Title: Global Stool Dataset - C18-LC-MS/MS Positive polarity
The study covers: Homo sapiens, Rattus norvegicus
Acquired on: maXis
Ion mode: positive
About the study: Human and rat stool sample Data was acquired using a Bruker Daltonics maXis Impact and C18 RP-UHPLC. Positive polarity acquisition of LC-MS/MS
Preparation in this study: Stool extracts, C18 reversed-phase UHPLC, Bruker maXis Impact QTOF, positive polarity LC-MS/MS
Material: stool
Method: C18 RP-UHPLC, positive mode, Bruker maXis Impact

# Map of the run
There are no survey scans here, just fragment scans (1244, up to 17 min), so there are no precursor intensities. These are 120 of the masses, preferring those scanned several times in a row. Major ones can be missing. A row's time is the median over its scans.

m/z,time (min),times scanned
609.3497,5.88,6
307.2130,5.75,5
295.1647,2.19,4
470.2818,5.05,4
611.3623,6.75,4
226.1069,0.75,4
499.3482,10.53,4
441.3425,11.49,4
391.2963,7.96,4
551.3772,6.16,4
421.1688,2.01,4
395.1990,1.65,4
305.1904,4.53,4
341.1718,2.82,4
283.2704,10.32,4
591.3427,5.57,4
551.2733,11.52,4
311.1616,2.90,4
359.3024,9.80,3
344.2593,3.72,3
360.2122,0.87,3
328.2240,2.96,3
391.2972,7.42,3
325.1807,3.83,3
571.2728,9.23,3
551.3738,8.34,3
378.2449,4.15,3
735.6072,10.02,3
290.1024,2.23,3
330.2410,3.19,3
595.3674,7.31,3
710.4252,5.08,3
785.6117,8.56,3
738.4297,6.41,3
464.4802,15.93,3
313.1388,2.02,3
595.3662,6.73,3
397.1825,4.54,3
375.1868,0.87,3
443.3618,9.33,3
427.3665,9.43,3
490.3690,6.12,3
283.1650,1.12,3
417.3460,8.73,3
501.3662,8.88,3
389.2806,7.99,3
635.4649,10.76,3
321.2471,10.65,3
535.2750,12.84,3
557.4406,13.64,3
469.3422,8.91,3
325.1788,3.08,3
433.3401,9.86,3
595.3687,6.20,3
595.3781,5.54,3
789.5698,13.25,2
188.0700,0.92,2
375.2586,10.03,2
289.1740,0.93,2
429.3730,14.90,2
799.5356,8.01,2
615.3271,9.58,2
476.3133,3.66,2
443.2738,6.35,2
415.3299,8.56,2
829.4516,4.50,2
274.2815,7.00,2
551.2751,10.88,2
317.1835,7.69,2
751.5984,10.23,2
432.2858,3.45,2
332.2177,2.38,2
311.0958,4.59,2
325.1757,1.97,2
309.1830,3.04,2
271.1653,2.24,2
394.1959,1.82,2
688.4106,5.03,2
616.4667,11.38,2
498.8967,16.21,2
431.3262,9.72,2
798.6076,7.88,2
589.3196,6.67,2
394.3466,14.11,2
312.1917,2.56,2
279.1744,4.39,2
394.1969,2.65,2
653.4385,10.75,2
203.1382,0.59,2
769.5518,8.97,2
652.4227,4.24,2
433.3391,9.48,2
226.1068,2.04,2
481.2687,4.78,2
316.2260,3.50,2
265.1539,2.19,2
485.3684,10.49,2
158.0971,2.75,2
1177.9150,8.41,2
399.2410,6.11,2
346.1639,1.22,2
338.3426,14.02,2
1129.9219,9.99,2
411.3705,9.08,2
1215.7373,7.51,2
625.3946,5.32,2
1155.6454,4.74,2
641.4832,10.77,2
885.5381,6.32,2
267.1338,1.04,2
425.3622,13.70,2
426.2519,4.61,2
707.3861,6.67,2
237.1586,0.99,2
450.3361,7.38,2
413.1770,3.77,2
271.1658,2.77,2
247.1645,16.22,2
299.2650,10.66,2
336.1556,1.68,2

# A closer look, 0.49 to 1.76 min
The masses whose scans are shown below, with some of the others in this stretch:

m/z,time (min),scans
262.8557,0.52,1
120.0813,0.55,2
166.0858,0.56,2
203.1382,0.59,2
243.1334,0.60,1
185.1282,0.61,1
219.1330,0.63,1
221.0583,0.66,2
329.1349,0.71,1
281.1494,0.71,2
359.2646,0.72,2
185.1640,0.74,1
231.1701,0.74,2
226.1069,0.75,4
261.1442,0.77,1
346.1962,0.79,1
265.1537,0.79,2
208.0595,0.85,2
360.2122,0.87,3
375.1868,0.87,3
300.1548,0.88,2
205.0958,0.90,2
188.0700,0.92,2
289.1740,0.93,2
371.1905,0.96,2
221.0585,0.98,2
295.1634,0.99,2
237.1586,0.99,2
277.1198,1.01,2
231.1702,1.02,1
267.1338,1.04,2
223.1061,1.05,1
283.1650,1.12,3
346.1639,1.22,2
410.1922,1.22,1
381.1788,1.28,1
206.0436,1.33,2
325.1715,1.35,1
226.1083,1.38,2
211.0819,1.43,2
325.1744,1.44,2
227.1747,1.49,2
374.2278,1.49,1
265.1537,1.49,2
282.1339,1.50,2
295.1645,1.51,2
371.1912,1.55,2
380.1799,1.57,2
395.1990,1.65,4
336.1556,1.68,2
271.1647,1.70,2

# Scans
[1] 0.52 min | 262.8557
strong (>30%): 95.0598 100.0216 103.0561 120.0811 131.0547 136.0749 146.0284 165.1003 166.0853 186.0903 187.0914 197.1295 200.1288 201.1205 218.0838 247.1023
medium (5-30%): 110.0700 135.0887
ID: No confident match or formula.

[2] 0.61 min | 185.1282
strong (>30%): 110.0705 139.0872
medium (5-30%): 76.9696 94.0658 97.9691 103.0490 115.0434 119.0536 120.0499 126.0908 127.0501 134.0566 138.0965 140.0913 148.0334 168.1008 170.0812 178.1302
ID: C9H17N2O2+; most likely C9H16N2O2 as [M+H]+. No structure assigned. Some main peaks are unassigned, so the spectrum may be mixed.

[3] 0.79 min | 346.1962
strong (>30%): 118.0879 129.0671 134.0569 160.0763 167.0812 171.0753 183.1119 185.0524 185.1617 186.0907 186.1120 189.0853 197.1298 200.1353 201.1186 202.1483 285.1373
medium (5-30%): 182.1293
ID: Tentative composition C15H28N3O6+. The call may need more than this one scan.

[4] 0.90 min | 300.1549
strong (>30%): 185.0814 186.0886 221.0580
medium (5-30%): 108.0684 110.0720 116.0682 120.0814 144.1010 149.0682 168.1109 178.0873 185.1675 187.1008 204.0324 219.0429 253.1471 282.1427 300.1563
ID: Precursor loses H2O to 282.1427, C5H8O4 to 168.1109. Fragments with one fitting formula: 120.0814 C8H10N+.

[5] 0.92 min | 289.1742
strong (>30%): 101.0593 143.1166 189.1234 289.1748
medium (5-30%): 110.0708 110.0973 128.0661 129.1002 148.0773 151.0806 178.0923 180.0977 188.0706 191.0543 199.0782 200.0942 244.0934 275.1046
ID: Precursor loses C6H10O4 to 143.1166. Fragments with one fitting formula: 110.0973 C7H12N+.

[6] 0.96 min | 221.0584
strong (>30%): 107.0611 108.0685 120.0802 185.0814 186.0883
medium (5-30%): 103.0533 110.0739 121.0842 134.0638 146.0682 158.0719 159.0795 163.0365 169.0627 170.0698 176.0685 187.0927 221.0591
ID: C10H10ClN4+; most likely C10H9ClN4 as [M+H]+. No structure assigned. (p = 0.89).
Annotated peaks: 103.0533 C8H7+ | 107.0611 C6H7N2+ | 120.0802 C8H10N+ | 158.0719 C9H8N3+ | 170.0698 C10H8N3+ | 185.0814 C10H9N4+ | 221.0591 C10H10ClN4+ precursor
Ranked candidates for C10H9ClN4 [M+H]+: 4-N-(6-chloropyridazin-3-yl)benzene-1,4-diamine, Nc1ccc(Nc2ccc(Cl)nn2)cc1 0.27 | 4-N-(5-chloropyrimidin-2-yl)benzene-1,4-diamine, Nc1ccc(Nc2ncc(Cl)cn2)cc1 0.04 | Nc1ccc(Nc2nccc(Cl)n2)cc1 (in silico) 0.03 | something else 0.66

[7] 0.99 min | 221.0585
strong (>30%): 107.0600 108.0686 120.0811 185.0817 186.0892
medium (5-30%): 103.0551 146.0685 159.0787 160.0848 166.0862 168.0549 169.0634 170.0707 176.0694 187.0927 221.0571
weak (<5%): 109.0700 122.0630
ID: C10H10ClN4+; most likely C10H9ClN4 as [M+H]+. No structure assigned. (p = 0.90).
Annotated peaks: 103.0551 C8H7+ | 107.0600 C6H7N2+ | 120.0811 C8H10N+ | 170.0707 C10H8N3+ | 185.0817 C10H9N4+ | 221.0571 C10H10ClN4+ precursor
Ranked candidates for C10H9ClN4 [M+H]+: 4-N-(6-chloropyridazin-3-yl)benzene-1,4-diamine, Nc1ccc(Nc2ccc(Cl)nn2)cc1 0.27 | 4-N-(5-chloropyrimidin-2-yl)benzene-1,4-diamine, Nc1ccc(Nc2ncc(Cl)cn2)cc1 0.04 | Nc1ccc(Nc2nccc(Cl)n2)cc1 (in silico) 0.03 | something else 0.66

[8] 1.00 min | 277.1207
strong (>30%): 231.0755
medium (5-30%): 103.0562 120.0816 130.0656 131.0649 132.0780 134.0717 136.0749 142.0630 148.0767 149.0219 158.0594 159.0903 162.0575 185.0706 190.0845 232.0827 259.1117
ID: Fragments with one fitting formula: 130.0656 C9H8N+, 120.0816 C8H10N+.

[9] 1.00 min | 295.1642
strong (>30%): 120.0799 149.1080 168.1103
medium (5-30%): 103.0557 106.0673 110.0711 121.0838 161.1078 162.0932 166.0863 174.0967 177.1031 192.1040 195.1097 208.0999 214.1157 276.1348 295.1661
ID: Tentative composition C15H23N2O4+. A better scan would help confirm this.

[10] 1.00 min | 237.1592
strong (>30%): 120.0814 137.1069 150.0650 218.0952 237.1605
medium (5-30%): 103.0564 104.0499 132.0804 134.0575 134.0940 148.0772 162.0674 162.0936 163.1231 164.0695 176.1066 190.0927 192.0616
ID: Tentative composition C13H21N2O2+.

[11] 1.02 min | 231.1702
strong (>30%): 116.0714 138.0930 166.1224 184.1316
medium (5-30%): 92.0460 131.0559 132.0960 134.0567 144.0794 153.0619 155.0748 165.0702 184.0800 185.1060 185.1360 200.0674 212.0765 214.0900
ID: Tentative composition C11H23N2O3+. The call may need more than this one scan. Some main peaks are unassigned, so the spectrum may be mixed.

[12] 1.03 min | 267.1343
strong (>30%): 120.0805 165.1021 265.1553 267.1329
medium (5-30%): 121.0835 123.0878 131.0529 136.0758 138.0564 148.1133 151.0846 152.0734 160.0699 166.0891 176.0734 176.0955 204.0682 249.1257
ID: Tentative composition C13H19N2O4+. A better scan would help confirm this.

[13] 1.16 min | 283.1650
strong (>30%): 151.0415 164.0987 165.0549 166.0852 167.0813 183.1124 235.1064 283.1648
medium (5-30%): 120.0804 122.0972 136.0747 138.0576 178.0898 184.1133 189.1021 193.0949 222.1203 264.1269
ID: Fragments with one fitting formula: 122.0972 C8H12N+, 120.0804 C8H10N+. Tentative formulas, best first: C14H23N2O4+, score 0.30.

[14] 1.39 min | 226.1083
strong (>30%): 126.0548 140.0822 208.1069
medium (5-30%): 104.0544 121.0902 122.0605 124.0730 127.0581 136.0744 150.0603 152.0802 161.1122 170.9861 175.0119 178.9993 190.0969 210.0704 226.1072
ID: Tentative composition C11H16NO4+.

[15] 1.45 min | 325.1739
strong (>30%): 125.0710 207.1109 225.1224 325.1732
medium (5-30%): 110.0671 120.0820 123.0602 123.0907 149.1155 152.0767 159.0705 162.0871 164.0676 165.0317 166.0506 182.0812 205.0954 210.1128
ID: Tentative composition C16H25N2O5+. The call may need more than this one scan. (p = 0.68).
Annotated peaks: 123.0907 C7H11N2+ | 125.0710 C6H9N2O+ | 149.1155 C7H17O3+ | 166.0506 C8H8NO3+ | 182.0812 C9H12NO3+ | 205.0954 C11H13N2O2+ | 207.1109 C11H15N2O2+ | 210.1128 C11H16NO3+ | 225.1224 C11H17N2O3+ | 325.1732 C16H25N2O5+ precursor

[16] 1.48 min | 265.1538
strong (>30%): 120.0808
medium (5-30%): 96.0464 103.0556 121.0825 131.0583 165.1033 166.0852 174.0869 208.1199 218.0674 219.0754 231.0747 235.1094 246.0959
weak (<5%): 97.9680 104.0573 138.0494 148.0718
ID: C14H21N2O3+; most likely C14H20N2O3 as [M+H]+. No structure assigned. (p = 0.90). Class: Carboxylic acids and derivatives.
Annotated peaks: 120.0808 C8H10N+ | 166.0852 C9H12NO2+

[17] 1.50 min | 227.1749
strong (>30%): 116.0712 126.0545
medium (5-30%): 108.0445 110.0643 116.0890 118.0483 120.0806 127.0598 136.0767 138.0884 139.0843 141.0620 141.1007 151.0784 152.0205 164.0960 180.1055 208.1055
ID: Tentative composition C12H23N2O2+. (p = 0.60).
Annotated peaks: 108.0445 C6H6NO+ | 116.0712 C5H10NO2+ | 120.0806 C8H10N+ | 126.0545 C6H8NO2+ | 141.1007 C7H13N2O+

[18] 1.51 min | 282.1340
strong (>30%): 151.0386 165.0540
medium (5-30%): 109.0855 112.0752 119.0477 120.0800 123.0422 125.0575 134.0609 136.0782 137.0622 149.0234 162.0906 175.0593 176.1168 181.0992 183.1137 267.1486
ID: C14H20NO5+; most likely C14H19NO5 as [M+H]+. No structure assigned. (p = 0.83).
Annotated peaks: 112.0752 C6H10NO+ | 119.0477 C8H7O+ | 120.0800 C8H10N+ | 134.0609 C8H8NO+ | 149.0234 C8H5O3+ | 151.0386 C8H7O3+ | 162.0906 C10H12NO+ | 165.0540 C9H9O3+ | 175.0593 C7H11O5+
Ranked candidates for C14H19NO5 [M+H]+: CC(C)(C)OC(=O)NC(Cc1ccc(O)cc1)C(=O)O 0.10 | something else 0.90

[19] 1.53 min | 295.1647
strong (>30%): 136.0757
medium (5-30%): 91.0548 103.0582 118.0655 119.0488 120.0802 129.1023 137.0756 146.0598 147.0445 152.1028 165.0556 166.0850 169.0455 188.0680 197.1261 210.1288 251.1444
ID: C15H23N2O4+; most likely C15H22N2O4 as [M+H]+. No structure assigned. (p = 0.86). Class: Carboxylic acids and derivatives.
Annotated peaks: 91.0548 C7H7+ | 118.0655 C8H8N+ | 119.0488 C8H7O+ | 120.0802 C8H10N+ | 129.1023 C6H13N2O+ | 136.0757 C8H10NO+ | 146.0598 C9H8NO+ | 147.0445 C9H7O2+ | 165.0556 C9H9O3+ | 166.0850 C9H12NO2+
Ranked candidates for C15H22N2O4 [M+H]+: 2-(6-aminohexanoylamino)-3-(4-hydroxyphenyl)propanoic acid, NCCCCCC(=O)NC(Cc1ccc(O)cc1)C(=O)O 0.07 | H-Leu-Tyr-OH, CC(C)CC(N)C(=O)NC(Cc1ccc(O)cc1)C(=O)O 0.06 | Ile-Tyr, CCC(C)C(N)C(=O)NC(Cc1ccc(O)cc1)C(=O)O 0.04 | something else 0.83

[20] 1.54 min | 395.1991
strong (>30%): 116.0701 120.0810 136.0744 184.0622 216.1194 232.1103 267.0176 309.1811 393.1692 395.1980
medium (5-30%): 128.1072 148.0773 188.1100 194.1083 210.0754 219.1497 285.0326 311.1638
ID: Fragments with one fitting formula: 120.0810 C8H10N+, 116.0701 C5H10NO2+.

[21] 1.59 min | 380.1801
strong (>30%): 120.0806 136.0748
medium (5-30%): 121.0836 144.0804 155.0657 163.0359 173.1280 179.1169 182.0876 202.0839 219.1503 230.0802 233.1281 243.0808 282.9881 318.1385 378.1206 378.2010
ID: Tentative composition C16H27N3NaO6+. This ion alone may not settle the call. (p = 0.63).
Annotated peaks: 120.0806 C8H10N+ | 136.0748 C8H10NO+ | 144.0804 C10H10N+ | 155.0657 C3H11N2O5+ | 173.1280 C8H17N2O2+ | 179.1169 C10H15N2O+ | 202.0839 C10H13NNaO2+ | 219.1503 C13H19N2O+ | 230.0802 C13H12NO3+ | 233.1281 C13H17N2O2+

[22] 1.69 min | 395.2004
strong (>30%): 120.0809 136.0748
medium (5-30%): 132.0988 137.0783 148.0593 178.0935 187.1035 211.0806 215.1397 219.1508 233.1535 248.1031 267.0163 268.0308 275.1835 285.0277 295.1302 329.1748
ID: Fragments with one fitting formula: 120.0809 C8H10N+.

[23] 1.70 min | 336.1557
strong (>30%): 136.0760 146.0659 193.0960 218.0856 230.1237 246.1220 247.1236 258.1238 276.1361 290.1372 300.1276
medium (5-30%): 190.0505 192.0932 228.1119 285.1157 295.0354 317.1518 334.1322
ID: Precursor loses C2H4O2 to 276.1361.

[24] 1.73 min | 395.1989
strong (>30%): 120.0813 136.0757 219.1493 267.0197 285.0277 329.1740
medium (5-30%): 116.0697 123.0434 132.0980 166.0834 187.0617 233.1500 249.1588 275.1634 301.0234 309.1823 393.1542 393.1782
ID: Fragments with one fitting formula: 120.0813 C8H10N+, 116.0697 C5H10NO2+.

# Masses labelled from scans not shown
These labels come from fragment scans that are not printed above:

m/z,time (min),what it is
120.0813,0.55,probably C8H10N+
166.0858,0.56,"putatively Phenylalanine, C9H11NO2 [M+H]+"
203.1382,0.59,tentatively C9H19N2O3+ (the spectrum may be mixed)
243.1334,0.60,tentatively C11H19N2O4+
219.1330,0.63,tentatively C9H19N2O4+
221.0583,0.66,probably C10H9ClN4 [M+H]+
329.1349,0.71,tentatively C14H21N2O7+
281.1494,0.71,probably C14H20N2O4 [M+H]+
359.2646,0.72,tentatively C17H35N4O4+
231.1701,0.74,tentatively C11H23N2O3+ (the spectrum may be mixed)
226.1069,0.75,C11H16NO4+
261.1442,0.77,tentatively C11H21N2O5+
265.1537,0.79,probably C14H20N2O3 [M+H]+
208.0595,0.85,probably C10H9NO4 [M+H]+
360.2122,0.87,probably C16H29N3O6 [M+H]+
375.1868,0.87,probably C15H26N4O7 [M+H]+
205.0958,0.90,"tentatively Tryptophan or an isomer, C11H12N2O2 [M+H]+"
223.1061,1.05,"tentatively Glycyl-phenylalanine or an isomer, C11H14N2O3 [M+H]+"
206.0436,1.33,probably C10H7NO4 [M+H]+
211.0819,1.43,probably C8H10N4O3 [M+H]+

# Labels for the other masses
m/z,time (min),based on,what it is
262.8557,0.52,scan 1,unknown
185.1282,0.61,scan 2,probably C9H16N2O2 [M+H]+ (the spectrum may be mixed)
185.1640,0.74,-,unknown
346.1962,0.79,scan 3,tentatively C15H28N3O6+
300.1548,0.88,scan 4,unknown
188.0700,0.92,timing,probably [M+H-NH3]+ of the molecule that gives 205.0958 (tentatively Tryptophan or an isomer)
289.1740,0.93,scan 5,unknown
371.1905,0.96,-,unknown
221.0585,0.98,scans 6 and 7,probably C10H9ClN4 [M+H]+
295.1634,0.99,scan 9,tentatively C15H23N2O4+
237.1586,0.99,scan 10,tentatively C13H21N2O2+
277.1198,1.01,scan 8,unknown
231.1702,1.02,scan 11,tentatively C11H23N2O3+ (the spectrum may be mixed)
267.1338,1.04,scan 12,tentatively C13H19N2O4+
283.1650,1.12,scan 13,unknown
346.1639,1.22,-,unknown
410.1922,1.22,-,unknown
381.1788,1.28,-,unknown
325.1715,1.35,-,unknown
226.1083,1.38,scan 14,tentatively C11H16NO4+
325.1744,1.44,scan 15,tentatively C16H25N2O5+
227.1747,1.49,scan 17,tentatively C12H23N2O2+
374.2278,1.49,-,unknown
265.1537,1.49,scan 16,probably C14H20N2O3 [M+H]+
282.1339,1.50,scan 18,probably C14H19NO5 [M+H]+
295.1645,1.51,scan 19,probably C15H22N2O4 [M+H]+
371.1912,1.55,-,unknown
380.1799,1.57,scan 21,tentatively C16H27N3NaO6+
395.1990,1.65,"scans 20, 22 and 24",unknown
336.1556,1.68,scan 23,unknown
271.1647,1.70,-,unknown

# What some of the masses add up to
- At 0.90 min, 2 masses probably come from one molecule, tentatively Tryptophan or an isomer (C11H12N2O2): 205.0958 [M+H]+ and 188.0700 [M+H-NH3]+.